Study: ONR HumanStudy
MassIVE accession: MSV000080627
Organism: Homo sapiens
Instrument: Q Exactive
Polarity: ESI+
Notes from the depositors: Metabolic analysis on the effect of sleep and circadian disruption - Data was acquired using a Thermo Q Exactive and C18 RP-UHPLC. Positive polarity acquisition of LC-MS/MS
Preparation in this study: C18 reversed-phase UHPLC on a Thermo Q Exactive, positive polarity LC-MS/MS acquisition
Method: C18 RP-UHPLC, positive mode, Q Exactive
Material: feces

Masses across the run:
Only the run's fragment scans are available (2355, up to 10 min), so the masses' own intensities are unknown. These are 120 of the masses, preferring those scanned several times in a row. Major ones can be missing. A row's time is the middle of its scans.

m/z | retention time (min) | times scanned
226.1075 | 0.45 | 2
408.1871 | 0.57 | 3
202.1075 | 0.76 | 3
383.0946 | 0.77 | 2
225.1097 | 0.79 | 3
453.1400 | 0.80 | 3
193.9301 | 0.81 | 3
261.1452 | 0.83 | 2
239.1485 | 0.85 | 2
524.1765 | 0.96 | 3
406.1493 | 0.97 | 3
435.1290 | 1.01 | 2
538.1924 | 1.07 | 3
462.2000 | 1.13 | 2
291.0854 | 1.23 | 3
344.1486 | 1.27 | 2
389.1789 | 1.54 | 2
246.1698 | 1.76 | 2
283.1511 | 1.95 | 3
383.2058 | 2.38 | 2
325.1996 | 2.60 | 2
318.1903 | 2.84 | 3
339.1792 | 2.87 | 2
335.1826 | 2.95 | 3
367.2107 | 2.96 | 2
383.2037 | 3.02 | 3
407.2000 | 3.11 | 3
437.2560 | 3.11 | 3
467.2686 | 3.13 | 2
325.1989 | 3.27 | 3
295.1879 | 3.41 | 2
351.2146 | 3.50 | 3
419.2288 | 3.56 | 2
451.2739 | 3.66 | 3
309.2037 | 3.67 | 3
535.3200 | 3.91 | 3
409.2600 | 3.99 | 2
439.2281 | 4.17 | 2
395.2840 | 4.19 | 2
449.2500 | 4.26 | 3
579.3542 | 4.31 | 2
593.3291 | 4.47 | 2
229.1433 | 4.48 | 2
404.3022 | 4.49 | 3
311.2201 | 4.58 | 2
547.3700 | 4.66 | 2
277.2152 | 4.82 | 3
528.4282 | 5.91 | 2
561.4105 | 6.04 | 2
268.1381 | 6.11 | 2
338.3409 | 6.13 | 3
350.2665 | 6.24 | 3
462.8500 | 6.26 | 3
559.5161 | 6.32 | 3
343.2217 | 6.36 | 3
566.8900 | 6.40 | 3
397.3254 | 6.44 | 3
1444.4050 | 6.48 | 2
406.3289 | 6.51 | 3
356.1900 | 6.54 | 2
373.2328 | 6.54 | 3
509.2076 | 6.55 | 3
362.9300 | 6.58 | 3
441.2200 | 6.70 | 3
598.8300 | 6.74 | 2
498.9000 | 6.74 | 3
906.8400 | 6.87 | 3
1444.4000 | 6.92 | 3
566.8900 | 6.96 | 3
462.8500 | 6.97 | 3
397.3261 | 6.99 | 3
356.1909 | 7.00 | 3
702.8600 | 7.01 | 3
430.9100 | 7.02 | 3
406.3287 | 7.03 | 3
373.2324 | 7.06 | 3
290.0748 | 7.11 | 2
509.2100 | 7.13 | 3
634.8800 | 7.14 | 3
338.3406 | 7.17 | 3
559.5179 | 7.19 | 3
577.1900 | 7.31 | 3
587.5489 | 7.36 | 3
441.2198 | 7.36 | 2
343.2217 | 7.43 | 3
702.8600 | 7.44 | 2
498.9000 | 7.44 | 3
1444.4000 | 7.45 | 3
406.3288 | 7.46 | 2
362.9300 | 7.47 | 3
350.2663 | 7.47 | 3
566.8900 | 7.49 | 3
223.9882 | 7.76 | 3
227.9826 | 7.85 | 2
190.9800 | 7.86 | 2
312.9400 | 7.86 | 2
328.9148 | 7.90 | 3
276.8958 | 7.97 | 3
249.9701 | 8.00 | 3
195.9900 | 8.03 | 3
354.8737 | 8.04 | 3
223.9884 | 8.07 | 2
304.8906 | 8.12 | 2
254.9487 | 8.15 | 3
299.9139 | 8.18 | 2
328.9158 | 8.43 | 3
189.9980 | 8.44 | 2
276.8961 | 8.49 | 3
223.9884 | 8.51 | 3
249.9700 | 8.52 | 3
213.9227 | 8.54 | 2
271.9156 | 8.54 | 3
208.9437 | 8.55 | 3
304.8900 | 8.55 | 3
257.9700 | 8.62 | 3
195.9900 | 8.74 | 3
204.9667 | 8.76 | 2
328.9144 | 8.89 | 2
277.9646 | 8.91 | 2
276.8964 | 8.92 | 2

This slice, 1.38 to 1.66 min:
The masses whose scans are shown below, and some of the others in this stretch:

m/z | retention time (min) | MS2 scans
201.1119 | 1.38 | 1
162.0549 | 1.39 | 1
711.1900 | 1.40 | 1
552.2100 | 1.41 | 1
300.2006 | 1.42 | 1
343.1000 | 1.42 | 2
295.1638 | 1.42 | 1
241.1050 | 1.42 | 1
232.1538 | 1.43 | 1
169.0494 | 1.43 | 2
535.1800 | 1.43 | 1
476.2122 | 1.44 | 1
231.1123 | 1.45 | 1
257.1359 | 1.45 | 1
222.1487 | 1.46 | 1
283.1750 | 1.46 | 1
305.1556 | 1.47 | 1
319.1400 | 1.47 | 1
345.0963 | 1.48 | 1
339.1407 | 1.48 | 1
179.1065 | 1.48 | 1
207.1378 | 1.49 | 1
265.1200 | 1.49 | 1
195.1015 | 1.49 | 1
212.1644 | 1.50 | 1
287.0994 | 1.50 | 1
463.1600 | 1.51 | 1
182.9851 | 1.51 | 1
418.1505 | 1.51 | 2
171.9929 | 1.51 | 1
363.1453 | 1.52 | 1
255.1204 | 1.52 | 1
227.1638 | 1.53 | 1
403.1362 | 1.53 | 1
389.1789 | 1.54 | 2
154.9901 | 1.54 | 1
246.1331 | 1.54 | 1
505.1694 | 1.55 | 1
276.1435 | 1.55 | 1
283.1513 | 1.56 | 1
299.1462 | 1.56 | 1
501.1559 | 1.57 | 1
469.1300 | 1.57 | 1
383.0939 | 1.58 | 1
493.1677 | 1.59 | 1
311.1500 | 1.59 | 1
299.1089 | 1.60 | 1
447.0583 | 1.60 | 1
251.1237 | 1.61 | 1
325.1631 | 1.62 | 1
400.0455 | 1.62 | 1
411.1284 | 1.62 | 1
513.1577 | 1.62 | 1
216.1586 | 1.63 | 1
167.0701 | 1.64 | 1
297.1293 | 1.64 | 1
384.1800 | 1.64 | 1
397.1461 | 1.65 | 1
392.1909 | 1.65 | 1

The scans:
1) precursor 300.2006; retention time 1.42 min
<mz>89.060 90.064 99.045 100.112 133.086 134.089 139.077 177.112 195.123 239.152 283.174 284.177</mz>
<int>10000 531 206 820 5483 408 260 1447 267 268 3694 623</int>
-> Fragments: 133.086 C6H13O3+, 89.060 C4H9O2+. Best structure, with high confidence: Hexaethylene glycol, OCCOCCOCCOCCOCCOCCO (C12H26O7, [M+NH4]+). Estimated probability 0.93. Class: Organooxygen compounds.
Candidates for C12H26O7 [M+NH4]+, with the chance of each: Hexaethylene glycol, OCCOCCOCCOCCOCCOCCO 0.93; other 0.07

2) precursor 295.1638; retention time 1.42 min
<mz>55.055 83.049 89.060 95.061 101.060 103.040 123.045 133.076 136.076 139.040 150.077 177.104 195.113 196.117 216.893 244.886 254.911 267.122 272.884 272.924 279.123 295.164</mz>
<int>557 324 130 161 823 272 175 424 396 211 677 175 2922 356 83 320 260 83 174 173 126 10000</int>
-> Peaks explained: 195.113 C10H15N2O2+, 101.060 C5H9O2+. The ion is C15H23N2O4+. Estimated probability 1.00.

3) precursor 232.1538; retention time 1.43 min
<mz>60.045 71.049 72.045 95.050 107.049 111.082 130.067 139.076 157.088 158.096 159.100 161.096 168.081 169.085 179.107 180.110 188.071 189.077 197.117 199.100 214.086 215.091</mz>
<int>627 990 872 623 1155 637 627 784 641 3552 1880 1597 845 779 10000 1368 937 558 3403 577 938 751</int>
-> Assigned ions: 197.117 C11H17O3+, 179.107 C11H15O2+, 161.096 C11H13O+. C11H22NO4+; most likely C11H18O4 as [M+NH4]+. No structure assigned. Estimated probability 0.94.

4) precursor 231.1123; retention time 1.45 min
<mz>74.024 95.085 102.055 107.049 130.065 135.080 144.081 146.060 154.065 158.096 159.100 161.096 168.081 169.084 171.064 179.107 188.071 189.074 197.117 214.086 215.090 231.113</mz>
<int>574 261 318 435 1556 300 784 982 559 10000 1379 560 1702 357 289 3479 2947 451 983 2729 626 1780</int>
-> Tentative: Tetrahydroharman-3-carboxylic acid (C13H14N2O2, [M+H]+), CC1NC(C(=O)O)Cc2c1[nH]c1ccccc21, or a close isomer. (Alkaloids and derivatives / Harmala alkaloids)

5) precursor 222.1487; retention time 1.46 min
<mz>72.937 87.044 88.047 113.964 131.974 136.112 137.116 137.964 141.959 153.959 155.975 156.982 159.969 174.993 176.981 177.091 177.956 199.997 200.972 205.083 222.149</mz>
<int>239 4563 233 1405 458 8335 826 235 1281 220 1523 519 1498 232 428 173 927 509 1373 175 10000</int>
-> The ion is C13H20NO2+. Estimated probability 0.91.

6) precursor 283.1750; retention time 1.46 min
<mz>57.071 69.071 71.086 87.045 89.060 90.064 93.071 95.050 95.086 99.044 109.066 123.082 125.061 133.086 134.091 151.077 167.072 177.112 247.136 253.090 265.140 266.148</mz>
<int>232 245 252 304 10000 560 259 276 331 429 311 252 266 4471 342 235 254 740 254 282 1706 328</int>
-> Comes out with scan 1, and together they fit one molecule, C12H26O7, as [M+NH4]+ there and [M+H]+ here. Fragments: 177.112 C8H17O4+, 133.086 C6H13O3+, 99.044 C5H7O2+, 89.060 C4H9O2+. Likely Hexaethylene glycol, OCCOCCOCCOCCOCCOCCO (C12H26O7, [M+H]+). Estimated probability 0.84.
Candidates for C12H26O7 [M+H]+, with the chance of each: Hexaethylene glycol, OCCOCCOCCOCCOCCOCCO 0.84; other 0.16

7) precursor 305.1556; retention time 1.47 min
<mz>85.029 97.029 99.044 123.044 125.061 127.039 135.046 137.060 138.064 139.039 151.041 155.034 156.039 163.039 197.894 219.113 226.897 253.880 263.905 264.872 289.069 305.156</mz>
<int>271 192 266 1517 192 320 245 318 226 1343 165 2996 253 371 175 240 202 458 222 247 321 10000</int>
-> Elutes with scan 1, and together they fit one molecule, C12H26O7, as [M+NH4]+ there and [M+Na]+ here. So this ion is probably C12H26NaO7+.

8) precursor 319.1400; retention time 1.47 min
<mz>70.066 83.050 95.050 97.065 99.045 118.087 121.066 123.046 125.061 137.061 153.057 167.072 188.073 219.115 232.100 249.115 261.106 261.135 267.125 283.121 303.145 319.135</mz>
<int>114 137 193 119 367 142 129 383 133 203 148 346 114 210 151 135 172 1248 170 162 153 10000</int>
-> Mass differences fit 2 H2O to 283.121. Small ions: 125.061 C7H9O2+, 118.087 C5H12NO2+, 99.045 C5H7O2+, 97.065 C6H9O+, 83.050 C5H7O+. No confident formula. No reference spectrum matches.

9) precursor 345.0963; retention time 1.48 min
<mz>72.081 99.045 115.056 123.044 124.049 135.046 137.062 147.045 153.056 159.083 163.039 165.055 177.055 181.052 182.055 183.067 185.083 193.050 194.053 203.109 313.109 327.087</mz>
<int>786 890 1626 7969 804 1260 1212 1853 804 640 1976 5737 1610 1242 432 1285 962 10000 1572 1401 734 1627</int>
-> Mass differences fit H2O to 327.087. Assigned product ions: 193.050 C10H9O4+, 165.055 C9H9O3+, 123.044 C7H7O2+. C18H17O7+; most likely C18H16O7 as [M+H]+. No structure assigned. Estimated probability 0.80.

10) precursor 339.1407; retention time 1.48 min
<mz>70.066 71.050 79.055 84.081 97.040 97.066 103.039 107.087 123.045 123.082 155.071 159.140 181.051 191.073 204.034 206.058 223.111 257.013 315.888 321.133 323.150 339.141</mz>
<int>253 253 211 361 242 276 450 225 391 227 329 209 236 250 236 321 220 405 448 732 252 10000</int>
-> Small ions: 123.045 C7H7O2+, 103.039 C4H7O3+, 97.066 C6H9O+, 84.081 C5H10N+, 71.050 C4H7O+. Possible markers: 84.081 (lysine or pipecolate immonium). No confident formula. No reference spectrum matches.

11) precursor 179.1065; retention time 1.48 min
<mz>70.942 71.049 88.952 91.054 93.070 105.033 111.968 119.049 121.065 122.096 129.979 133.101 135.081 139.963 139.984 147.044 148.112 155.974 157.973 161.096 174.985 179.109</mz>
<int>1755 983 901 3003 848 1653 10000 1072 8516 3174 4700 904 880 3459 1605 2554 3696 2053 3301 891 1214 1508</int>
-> Fragments: 133.101 C10H13+, 121.065 C8H9O+, 119.049 C8H7O+, 105.033 C7H5O+, 91.054 C7H7+, 71.049 C4H7O+. C11H15O2+; most likely C11H14O2 as [M+H]+. No structure assigned. Some main peaks are unassigned, so the spectrum may be mixed.

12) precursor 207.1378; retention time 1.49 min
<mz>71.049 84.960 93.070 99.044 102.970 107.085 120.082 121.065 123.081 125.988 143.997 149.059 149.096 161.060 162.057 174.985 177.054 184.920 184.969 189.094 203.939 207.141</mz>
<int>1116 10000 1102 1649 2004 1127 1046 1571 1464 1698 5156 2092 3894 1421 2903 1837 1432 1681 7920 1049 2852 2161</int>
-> Small ions: 107.085 C8H11+, 93.070 C7H9+. No confident formula. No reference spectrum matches.

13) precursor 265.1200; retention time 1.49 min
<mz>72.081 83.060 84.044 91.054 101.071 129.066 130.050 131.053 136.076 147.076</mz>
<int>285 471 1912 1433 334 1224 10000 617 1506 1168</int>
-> Peaks explained: 136.076 C8H10NO+, 130.050 C5H8NO3+, 84.044 C4H6NO+. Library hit: Phenylacetylglutamine; C13H16N2O4; [M+H]+; C(N)(=O)CCC(NC(=O)Cc1ccccc1)C(=O)O. Class: Organic acids and derivatives / Carboxylic acids and derivatives.

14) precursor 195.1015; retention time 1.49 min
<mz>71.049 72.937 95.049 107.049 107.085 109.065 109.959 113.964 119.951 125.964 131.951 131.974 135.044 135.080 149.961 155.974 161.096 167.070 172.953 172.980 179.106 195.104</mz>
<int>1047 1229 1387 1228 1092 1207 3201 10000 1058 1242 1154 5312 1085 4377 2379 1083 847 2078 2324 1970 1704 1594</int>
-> Mass differences fit C2H4 to 167.070, C2H4O2 to 135.080. Assigned product ions: 167.070 C9H11O3+, 135.080 C9H11O+, 107.049 C7H7O+, 95.049 C6H7O+. C11H15O3+; most likely C11H14O3 as [M+H]+. No structure assigned. Some main peaks are unassigned, so the spectrum may be mixed.

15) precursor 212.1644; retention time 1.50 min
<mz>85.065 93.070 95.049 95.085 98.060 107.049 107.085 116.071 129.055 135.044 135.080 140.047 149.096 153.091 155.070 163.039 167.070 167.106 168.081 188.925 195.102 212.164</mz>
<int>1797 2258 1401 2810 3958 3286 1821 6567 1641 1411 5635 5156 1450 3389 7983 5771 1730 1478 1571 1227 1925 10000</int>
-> Mass differences fit C2H7N to 167.106, C3H9N to 153.091. C12H22NO2+; most likely C12H21NO2 as [M+H]+. No structure assigned. This scan alone may not settle the call. Estimated probability 0.75.

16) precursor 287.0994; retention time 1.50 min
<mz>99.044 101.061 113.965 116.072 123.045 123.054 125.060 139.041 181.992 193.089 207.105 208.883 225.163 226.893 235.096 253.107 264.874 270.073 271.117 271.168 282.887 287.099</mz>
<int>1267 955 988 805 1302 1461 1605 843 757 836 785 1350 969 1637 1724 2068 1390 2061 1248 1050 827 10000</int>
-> Mass differences fit NH3 to 270.073. The ion is C13H16N2NaO4+. This scan alone may not settle the call.

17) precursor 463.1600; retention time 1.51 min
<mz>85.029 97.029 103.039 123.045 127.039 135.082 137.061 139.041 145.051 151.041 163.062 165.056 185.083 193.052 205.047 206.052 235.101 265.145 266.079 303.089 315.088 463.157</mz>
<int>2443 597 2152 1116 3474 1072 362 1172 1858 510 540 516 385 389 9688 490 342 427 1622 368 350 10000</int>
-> C21H28NaO10+; most likely C21H28O10 as [M+Na]+. No structure assigned. This scan alone may not settle the call. Estimated probability 0.78.
Candidates for C21H28O10 [M+Na]+, with the chance of each: COc1cc(C(O)C(CO)Oc2c(OC)cc(C(O)C(O)CO)cc2OC)ccc1O 0.15; other 0.85

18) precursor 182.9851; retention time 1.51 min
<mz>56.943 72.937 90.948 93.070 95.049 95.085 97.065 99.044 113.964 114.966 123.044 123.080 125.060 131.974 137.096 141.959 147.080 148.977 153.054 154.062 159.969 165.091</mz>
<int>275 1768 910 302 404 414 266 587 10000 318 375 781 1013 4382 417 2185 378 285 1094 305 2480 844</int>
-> Likely inorganic or metal-containing ion. Estimated probability 0.80.

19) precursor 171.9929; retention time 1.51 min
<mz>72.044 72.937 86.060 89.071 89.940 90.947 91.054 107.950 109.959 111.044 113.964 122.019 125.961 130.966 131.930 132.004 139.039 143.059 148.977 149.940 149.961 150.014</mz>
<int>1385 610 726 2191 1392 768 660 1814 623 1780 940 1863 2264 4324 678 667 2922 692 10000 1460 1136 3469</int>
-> Likely inorganic or metal-containing ion. This scan alone may not settle the call. Estimated probability 0.78.

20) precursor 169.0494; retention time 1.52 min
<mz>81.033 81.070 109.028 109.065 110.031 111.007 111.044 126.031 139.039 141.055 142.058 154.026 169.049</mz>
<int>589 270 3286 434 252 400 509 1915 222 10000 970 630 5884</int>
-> Fragment formulas: 141.055 C7H9O3+, 109.028 C6H5O2+, 81.033 C5H5O+. The ion is C8H9O4+. Estimated probability 1.00.

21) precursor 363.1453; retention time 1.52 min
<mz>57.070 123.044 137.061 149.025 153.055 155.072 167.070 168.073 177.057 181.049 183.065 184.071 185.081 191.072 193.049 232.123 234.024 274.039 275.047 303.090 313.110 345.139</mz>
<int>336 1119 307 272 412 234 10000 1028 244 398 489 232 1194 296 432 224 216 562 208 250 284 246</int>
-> Assigned product ions: 185.081 C9H13O4+, 167.070 C9H11O3+. C19H23O7+; most likely C19H22O7 as [M+H]+. No structure assigned. Estimated probability 0.95.

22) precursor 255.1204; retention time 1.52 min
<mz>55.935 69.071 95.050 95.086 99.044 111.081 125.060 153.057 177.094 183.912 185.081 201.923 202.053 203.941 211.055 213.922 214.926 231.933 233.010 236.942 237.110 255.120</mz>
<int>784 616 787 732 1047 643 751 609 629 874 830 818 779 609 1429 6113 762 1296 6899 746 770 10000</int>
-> Mass differences fit H2O to 237.110. Best ion formula, uncertain: C11H20NaO5+. Some main peaks are unassigned, so the spectrum may be mixed.

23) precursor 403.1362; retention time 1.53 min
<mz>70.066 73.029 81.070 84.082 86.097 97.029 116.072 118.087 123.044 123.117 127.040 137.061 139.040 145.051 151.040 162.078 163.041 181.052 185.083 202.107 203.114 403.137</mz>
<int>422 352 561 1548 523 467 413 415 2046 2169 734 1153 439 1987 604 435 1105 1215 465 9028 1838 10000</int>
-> Small ions: 123.117 C9H15+, 86.097 C5H12N+, 84.082 C5H10N+, 81.070 C6H9+. Possible markers: 84.082 (lysine or pipecolate immonium). No confident formula. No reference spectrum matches.

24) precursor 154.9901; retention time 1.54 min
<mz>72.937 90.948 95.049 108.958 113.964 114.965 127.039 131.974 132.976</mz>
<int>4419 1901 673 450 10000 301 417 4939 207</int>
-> Likely inorganic or metal-containing ion. Estimated probability 0.80.

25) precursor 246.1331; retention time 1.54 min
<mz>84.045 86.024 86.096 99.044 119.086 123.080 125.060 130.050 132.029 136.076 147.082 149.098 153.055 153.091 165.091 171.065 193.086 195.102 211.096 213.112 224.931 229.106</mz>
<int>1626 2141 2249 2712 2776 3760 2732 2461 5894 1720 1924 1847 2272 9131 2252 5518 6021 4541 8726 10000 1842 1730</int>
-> Mass differences fit NH3 to 229.106, H2O + NH3 to 211.096. Assigned product ions: 211.096 C11H15O4+, 153.091 C9H13O2+. The ion is C11H20NO5+. Estimated probability 1.00.

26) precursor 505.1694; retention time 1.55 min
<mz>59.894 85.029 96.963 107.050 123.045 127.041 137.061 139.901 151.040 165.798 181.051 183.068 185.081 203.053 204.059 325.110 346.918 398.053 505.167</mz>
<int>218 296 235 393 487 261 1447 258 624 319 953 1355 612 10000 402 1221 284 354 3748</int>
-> Peaks explained: 325.110 C10H22NaO10+, 203.053 C6H12NaO6+, 185.081 C9H13O4+, 151.040 C8H7O3+. Tentatively Hovetrichoside A, COc1cc(C(CO)C(OC2OC(CO)C(O)C(O)C2O)c2ccc(O)c(OC)c2)ccc1O or a related isomer (C23H30O11, [M+Na]+). Estimated probability 0.60. Class: Stilbenes.

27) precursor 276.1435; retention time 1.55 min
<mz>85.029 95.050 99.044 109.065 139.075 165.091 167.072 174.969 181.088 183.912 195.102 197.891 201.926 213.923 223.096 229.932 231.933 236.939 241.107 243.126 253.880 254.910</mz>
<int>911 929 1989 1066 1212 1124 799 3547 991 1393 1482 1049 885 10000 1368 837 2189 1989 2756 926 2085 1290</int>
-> Mass differences fit H2O + NH3 to 241.107. The ion is C12H22NO6+. This scan alone may not settle the call. Some main peaks are unassigned, so the spectrum may be mixed.

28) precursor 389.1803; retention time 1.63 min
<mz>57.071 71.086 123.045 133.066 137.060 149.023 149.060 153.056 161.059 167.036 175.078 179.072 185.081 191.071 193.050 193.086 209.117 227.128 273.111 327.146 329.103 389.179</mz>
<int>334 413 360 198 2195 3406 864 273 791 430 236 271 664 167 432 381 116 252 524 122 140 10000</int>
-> Small ions: 71.086 C5H11+, 57.071 C4H9+. No confident formula. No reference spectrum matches.

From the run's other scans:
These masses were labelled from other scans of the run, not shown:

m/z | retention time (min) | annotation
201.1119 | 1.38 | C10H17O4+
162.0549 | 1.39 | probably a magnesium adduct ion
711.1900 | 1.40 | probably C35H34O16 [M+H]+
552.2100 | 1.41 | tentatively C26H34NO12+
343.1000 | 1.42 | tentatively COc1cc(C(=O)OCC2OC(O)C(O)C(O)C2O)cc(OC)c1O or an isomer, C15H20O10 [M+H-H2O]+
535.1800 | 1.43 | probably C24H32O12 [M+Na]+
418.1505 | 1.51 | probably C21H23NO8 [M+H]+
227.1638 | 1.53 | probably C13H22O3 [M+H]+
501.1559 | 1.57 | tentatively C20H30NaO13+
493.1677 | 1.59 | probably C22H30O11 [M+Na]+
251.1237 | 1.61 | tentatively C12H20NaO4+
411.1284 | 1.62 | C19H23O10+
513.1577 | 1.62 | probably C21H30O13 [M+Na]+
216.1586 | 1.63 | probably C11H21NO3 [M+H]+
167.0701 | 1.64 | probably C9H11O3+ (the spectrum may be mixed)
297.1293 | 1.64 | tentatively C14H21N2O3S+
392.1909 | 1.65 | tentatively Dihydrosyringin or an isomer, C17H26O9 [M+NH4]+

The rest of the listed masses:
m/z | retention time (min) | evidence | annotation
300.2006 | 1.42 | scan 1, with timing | probably [M+NH4]+ of the molecule that gives 283.1750 (likely Hexaethylene glycol), usually a lab contaminant
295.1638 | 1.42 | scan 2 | C15H23N2O4+
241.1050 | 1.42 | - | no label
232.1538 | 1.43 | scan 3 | probably C11H18O4 [M+NH4]+
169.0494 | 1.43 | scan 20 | C8H9O4+
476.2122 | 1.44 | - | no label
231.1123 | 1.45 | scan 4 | tentatively Tetrahydroharman-3-carboxylic acid or an isomer, C13H14N2O2 [M+H]+
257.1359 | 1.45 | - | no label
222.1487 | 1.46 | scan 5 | C13H20NO2+
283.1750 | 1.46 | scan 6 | likely Hexaethylene glycol, C12H26O7 [M+H]+, usually a lab contaminant
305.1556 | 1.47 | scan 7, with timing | probably [M+Na]+ of the molecule that gives 283.1750 (likely Hexaethylene glycol), usually a lab contaminant
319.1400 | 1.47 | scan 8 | no label
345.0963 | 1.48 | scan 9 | probably C18H16O7 [M+H]+
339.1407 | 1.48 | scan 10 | no label
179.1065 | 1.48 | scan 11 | probably C11H14O2 [M+H]+ (the spectrum may be mixed)
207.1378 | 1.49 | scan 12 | no label
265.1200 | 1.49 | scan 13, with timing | putatively Phenylacetylglutamine, C13H16N2O4 [M+H]+, though it may just be [M+K]+ of the molecule that gives 227.1638 (C13H22O3)
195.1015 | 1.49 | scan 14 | probably C11H14O3 [M+H]+ (the spectrum may be mixed)
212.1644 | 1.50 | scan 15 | probably C12H21NO2 [M+H]+
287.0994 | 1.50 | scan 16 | probably C13H16N2NaO4+
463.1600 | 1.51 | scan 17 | probably C21H28O10 [M+Na]+
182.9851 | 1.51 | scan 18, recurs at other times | probably an inorganic or metal-containing ion (perhaps background, or a peak's tail)
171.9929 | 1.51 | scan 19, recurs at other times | probably an inorganic or metal-containing ion (perhaps background, or a peak's tail)
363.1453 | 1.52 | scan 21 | probably C19H22O7 [M+H]+
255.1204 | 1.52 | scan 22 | tentatively C11H20NaO5+ (the spectrum may be mixed)
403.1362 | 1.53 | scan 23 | no label
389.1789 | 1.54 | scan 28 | no label
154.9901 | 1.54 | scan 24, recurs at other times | probably an inorganic or metal-containing ion (perhaps background, or a peak's tail)
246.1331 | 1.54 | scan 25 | C11H20NO5+
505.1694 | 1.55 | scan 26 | tentatively Hovetrichoside A or an isomer, C23H30O11 [M+Na]+
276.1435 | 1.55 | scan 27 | probably C12H22NO6+ (the spectrum may be mixed)
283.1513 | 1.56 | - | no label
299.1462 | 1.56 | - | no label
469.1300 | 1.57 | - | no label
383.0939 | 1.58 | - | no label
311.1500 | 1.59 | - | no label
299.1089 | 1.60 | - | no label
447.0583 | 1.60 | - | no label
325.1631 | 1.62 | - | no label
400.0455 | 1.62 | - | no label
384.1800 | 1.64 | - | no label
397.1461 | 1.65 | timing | probably [M+Na]+ of the molecule that gives 392.1909 (tentatively Dihydrosyringin or an isomer)

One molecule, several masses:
- At 1.46 min, 3 masses probably come from one molecule, likely Hexaethylene glycol (C12H26O7), usually a lab contaminant: 283.1750 [M+H]+, 305.1556 [M+Na]+ and 300.2006 [M+NH4]+.
- At 1.65 min, 2 masses probably come from one molecule, tentatively Dihydrosyringin or an isomer (C17H26O9): 392.1909 [M+NH4]+ and 397.1461 [M+Na]+.